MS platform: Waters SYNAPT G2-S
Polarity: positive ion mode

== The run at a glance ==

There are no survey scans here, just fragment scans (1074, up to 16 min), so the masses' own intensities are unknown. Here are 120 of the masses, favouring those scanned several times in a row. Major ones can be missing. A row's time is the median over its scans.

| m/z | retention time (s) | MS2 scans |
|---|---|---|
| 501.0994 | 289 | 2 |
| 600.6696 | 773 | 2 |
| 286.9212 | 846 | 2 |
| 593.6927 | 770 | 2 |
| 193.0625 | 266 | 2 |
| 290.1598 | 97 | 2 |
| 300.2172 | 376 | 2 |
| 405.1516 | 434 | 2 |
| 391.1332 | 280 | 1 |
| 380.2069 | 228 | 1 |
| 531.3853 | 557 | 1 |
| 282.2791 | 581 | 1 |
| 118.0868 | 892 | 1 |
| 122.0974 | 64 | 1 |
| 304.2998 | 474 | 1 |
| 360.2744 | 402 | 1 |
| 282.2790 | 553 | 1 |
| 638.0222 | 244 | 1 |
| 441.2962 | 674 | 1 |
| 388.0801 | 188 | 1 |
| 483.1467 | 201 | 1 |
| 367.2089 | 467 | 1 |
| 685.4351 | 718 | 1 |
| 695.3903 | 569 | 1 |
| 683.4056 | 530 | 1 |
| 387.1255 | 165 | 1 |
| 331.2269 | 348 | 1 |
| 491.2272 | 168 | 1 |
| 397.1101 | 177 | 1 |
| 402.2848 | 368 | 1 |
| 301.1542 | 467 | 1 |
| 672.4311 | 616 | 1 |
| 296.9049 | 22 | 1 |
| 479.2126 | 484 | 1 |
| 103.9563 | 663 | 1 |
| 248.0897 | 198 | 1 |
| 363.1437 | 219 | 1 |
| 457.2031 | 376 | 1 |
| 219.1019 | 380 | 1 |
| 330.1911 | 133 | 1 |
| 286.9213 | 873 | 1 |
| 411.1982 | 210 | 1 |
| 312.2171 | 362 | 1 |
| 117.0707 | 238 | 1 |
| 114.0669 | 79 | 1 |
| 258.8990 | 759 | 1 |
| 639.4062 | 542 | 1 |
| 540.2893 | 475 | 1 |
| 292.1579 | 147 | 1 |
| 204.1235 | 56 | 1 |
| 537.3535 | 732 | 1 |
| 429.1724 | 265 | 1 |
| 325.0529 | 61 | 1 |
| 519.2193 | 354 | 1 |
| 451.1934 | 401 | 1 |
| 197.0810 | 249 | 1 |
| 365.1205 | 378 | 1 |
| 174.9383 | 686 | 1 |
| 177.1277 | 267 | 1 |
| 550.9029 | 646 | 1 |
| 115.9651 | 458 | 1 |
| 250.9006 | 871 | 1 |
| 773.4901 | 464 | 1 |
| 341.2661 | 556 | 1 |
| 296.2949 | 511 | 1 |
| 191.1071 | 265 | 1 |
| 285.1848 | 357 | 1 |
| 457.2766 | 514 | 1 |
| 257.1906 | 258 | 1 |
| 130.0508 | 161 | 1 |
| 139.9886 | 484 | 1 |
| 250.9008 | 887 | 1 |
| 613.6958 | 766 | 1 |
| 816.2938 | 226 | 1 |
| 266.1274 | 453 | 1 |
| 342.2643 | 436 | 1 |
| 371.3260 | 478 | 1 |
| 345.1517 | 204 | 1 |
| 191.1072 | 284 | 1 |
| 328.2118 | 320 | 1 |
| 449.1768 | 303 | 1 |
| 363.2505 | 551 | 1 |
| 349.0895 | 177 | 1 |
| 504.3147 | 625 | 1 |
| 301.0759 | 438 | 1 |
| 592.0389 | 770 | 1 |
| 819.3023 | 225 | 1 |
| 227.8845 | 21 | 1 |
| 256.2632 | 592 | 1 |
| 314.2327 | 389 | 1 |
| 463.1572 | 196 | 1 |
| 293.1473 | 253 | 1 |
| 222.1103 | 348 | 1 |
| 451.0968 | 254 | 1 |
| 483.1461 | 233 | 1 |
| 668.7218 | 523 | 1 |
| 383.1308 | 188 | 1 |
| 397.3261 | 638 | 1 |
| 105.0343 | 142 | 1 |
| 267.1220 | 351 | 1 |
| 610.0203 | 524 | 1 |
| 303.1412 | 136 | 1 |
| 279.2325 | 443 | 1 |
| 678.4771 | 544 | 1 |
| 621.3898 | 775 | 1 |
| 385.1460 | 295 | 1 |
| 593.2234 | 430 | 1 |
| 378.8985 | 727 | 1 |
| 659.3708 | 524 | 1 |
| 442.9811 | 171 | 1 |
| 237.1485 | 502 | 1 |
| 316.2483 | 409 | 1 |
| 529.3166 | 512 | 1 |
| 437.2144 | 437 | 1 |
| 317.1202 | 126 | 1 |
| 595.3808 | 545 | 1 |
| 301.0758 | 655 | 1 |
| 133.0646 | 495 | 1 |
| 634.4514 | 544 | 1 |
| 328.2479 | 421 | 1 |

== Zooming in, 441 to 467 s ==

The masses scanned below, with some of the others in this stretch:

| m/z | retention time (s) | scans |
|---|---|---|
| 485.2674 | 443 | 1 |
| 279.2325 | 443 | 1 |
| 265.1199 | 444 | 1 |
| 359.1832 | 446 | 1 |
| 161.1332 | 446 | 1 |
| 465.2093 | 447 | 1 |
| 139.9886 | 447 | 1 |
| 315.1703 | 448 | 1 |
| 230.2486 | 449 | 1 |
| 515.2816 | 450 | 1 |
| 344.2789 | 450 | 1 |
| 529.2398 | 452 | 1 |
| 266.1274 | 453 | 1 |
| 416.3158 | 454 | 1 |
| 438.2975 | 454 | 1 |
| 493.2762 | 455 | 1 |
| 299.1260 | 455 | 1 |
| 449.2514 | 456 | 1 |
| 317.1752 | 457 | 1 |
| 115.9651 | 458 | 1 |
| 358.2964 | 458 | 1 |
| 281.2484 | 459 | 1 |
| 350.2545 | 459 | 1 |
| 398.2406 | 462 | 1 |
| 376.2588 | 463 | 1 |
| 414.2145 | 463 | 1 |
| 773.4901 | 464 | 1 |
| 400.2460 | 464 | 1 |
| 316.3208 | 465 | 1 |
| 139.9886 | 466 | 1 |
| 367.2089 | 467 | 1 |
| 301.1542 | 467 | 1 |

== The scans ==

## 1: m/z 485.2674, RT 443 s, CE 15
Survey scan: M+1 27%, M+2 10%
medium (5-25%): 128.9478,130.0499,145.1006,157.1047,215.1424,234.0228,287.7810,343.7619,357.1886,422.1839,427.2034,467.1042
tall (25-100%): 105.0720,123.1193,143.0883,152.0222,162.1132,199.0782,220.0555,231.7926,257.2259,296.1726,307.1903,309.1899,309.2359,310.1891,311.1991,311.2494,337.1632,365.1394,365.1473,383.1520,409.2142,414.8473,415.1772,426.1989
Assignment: Precursor loses C6H8O6 to 309.2359. Low-mass fragments fit 130.0499 C5H8NO3+.

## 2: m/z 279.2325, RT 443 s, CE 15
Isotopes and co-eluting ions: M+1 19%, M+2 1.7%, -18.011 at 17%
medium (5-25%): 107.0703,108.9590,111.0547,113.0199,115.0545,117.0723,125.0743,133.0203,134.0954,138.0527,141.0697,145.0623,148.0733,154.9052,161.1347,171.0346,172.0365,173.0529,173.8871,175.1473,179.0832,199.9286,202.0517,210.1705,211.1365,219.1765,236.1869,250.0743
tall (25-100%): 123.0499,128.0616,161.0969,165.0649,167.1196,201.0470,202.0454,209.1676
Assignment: Best ion formula, uncertain: C18H31O2+. This scan alone may not settle the call. Some main peaks are unassigned, so the spectrum may be mixed.

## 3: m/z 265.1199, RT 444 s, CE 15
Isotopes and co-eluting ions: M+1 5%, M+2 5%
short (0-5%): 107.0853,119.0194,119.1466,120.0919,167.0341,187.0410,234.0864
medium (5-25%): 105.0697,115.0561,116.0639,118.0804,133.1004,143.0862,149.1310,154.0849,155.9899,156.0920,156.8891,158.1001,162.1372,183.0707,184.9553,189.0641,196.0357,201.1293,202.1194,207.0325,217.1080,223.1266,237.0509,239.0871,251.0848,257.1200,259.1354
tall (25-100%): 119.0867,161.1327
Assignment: Tentative formulas, best first: C18H17O2+ 0.14. Low-mass fragments fit 161.1327 C12H17+, 143.0862 C11H11+, 119.0867 C9H11+.

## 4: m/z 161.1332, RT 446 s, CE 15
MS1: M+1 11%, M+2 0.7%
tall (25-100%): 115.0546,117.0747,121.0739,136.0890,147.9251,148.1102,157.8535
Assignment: Best ion formula, uncertain: C12H17+. This scan alone may not settle the call. Some main peaks are unassigned, so the spectrum may be mixed.

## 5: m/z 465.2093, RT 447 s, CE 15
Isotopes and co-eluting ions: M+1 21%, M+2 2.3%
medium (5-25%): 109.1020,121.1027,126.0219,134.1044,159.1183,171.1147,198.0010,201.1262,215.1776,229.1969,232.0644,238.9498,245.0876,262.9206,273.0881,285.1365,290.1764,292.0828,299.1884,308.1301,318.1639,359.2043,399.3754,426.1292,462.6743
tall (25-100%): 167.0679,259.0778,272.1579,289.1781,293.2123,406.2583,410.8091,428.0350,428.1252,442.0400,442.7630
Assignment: Precursor loses C6H8O6 to 289.1781. Low-mass fragments fit 109.1020 C8H13+.

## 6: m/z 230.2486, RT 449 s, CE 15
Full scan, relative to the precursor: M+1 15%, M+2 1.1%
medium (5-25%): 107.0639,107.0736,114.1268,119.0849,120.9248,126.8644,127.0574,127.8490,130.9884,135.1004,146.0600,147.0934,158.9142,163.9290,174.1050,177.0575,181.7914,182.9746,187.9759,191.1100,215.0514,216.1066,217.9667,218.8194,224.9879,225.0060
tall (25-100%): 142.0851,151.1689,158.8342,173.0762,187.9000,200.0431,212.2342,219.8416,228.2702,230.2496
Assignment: Best ion formula, uncertain: C14H32NO+. This scan alone may not settle the call. Some main peaks are unassigned, so the spectrum may be mixed.

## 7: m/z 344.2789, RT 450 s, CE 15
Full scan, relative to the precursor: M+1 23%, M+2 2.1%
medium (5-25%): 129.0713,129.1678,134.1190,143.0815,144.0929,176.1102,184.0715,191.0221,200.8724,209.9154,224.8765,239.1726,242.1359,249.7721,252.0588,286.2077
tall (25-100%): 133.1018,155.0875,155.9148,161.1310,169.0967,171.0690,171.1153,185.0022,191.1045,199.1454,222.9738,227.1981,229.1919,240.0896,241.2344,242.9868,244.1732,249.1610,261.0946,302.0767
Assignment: Best ion formula, uncertain: C19H38NO4+. This scan alone may not settle the call. Some main peaks are unassigned, so the spectrum may be mixed.

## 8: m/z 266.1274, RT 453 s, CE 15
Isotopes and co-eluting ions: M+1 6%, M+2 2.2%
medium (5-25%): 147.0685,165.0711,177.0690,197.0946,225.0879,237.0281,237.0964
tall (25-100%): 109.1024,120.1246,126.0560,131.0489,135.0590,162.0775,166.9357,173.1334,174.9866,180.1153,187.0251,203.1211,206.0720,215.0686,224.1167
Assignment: Precursor loses C2H2O to 224.1167. Low-mass fragments fit 173.1334 C13H17+, 109.1024 C8H13+.

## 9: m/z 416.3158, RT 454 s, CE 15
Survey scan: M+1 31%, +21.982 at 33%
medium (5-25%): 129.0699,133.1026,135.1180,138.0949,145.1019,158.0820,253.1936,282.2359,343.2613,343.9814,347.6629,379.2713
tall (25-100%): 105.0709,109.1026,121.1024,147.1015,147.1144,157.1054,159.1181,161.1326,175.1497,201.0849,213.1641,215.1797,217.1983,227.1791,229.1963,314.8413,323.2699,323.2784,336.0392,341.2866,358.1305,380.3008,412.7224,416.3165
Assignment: Best ion formula, uncertain: C26H42NO3+. Estimated probability 0.90.
Assigned peaks: 416.3165 C26H42NO3+ precursor; 343.2613 C23H35O2+ (loss of C3H7NO); 341.2866 C24H37O+ (loss of C2H5NO2); 253.1936 C19H25+; 229.1963 C17H25+; 227.1791 C17H23+; 215.1797 C16H23+; 213.1641 C16H21+; 175.1497 C13H19+; 161.1326 C12H17+; 159.1181 C12H15+; 158.0820 C7H12NO3+; 147.1015 C7H15O3+; 145.1019 C11H13+; 135.1180 C10H15+; 133.1026 C10H13+; 129.0699 C10H9+; 121.1024 C9H13+; 109.1026 C8H13+; 105.0709 C8H9+

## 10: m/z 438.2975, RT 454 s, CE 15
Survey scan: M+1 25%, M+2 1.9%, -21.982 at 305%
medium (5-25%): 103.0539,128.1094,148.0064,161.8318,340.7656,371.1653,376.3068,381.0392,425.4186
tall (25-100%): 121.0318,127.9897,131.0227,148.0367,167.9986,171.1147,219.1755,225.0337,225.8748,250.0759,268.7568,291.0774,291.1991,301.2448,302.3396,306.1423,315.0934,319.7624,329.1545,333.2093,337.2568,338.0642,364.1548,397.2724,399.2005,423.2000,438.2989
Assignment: Best ion formula, uncertain: C26H41NNaO3+. This ion alone may not settle the call. Some main peaks are unassigned, so the spectrum may be mixed.

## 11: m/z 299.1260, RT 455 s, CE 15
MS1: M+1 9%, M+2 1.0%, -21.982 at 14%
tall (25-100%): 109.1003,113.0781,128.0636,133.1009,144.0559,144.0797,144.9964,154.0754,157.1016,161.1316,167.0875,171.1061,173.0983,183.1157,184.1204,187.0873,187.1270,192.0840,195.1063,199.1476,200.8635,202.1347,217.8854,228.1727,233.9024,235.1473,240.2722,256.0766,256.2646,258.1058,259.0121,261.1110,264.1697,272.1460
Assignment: Best ion formula, uncertain: C16H20NaO4+. This ion alone may not settle the call. Some main peaks are unassigned, so the spectrum may be mixed.

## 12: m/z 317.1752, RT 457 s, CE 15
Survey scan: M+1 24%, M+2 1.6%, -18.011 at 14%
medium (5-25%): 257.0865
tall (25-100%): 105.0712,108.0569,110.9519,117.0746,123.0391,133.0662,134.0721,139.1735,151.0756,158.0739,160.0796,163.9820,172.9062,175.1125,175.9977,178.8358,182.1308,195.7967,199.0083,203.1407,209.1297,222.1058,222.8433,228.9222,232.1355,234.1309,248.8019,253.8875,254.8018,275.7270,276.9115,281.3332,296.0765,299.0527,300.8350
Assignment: Best ion formula, uncertain: C19H25O4+. Some main peaks are unassigned, so the spectrum may be mixed.

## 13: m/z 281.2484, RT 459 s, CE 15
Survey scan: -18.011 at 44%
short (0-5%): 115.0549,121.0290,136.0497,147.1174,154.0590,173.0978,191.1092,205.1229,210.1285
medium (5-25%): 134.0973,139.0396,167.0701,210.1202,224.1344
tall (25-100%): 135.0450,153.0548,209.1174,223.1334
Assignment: Best ion formula, uncertain: C18H33O2+. This ion alone may not settle the call. Some main peaks are unassigned, so the spectrum may be mixed.

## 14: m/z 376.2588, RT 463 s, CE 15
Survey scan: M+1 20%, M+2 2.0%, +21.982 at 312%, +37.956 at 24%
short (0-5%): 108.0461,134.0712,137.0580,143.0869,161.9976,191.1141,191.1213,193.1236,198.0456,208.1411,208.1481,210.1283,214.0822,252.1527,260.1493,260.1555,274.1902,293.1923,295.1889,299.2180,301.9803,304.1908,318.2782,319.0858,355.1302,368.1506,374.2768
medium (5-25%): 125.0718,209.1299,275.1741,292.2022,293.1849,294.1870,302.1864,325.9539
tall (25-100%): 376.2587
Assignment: Tentatively CC(C)(C)C(=O)Nc1cc(NC(=O)C(C)(C)C)cc(NC(=O)C(C)(C)C)c1 (C21H33N3O3, [M+H]+). This scan alone may not settle the call. Estimated probability 0.65.
Chance of each structure for C21H33N3O3 [M+H]+: CC(C)(C)C(=O)Nc1cc(NC(=O)C(C)(C)C)cc(NC(=O)C(C)(C)C)c1: 0.65; something else: 0.35
Assigned peaks: 376.2587 C21H34N3O3+ precursor; 302.1864 C17H24N3O2+ (loss of C4H10O); 294.1870 C20H24NO+; 293.1849 C16H25N2O3+ (loss of C5H9N); 292.2022 C16H26N3O2+ (loss of C5H8O); 275.1741 C16H23N2O2+; 274.1902 C16H24N3O+; 209.1299 C11H17N2O2+; 193.1236 C12H17O2+; 143.0869 C11H11+; 134.0712 C7H8N3+; 125.0718 C6H9N2O+

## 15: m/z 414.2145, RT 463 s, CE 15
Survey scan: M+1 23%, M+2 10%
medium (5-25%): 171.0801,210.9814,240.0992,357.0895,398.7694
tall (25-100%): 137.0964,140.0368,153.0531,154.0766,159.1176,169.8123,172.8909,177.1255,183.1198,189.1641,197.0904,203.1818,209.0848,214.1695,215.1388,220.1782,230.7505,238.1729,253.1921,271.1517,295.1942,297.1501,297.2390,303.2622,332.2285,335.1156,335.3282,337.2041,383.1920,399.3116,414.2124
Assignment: Comes out with scan 14, and together they fit one molecule, C21H33N3O3, as [M+H]+ there and [M+K]+ here. Tentatively CC(C)(C)C(=O)Nc1cc(NC(=O)C(C)(C)C)cc(NC(=O)C(C)(C)C)c1 (C21H33N3O3, [M+K]+). This ion alone may not settle the call. Estimated probability 0.64.
Assigned peaks: 414.2124 C21H33KN3O3+ precursor; 337.2041 C20H30KN2+ (loss of CH3NO3); 240.0992 C10H19KNO3+; 215.1388 C10H19N2O3+; 189.1641 C14H21+; 171.0801 C12H11O+; 159.1176 C12H15+; 137.0964 C9H13O+

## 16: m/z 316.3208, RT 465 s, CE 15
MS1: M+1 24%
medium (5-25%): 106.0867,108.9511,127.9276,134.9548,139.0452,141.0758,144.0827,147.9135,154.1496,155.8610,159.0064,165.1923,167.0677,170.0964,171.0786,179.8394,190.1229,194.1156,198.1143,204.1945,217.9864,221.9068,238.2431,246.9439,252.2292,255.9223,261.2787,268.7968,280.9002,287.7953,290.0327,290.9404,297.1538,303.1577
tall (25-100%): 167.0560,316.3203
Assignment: Best ion formula, uncertain: C19H42NO2+. This scan alone may not settle the call. Some main peaks are unassigned, so the spectrum may be mixed.

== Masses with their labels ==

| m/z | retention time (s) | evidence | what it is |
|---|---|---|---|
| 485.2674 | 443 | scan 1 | no label |
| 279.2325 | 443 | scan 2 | tentatively C18H31O2+ (the spectrum may be mixed) |
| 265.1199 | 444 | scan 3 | no label |
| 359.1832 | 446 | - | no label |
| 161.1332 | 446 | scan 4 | tentatively C12H17+ (the spectrum may be mixed) |
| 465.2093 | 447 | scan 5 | no label |
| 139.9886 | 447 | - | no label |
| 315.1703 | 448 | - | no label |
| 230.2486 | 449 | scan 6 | tentatively C14H32NO+ (the spectrum may be mixed) |
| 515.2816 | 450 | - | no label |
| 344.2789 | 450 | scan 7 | tentatively C19H38NO4+ (the spectrum may be mixed) |
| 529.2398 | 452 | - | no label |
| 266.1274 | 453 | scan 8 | no label |
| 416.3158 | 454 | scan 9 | tentatively C26H42NO3+ |
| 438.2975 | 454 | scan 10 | tentatively C26H41NNaO3+ (the spectrum may be mixed) |
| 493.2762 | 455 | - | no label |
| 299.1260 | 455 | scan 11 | tentatively C16H20NaO4+ (the spectrum may be mixed) |
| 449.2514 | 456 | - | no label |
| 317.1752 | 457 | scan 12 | tentatively C19H25O4+ (the spectrum may be mixed) |
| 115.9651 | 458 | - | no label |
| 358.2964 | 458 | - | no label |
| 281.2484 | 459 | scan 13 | tentatively C18H33O2+ (the spectrum may be mixed) |
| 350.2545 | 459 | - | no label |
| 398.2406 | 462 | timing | probably [M+Na]+ of the molecule that gives 376.2588 (C21H33N3O3), usually a lab contaminant |
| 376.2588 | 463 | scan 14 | tentatively CC(C)(C)C(=O)Nc1cc(NC(=O)C(C)(C)C)cc(NC(=O)C(C)(C)C)c1, C21H33N3O3 [M+H]+, usually a lab contaminant |
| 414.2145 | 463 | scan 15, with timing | probably [M+K]+ of the molecule that gives 376.2588 (C21H33N3O3), usually a lab contaminant |
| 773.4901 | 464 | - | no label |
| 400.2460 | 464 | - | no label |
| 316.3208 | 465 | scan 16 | tentatively C19H42NO2+ (the spectrum may be mixed) |
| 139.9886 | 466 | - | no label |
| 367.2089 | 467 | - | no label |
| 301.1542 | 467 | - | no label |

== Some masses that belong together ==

- At 463 s, 3 masses probably come from one molecule, tentatively CC(C)(C)C(=O)Nc1cc(NC(=O)C(C)(C)C)cc(NC(=O)C(C)(C)C)c1 (C21H33N3O3), usually a lab contaminant: 376.2588 [M+H]+, 398.2406 [M+Na]+ and 414.2145 [M+K]+.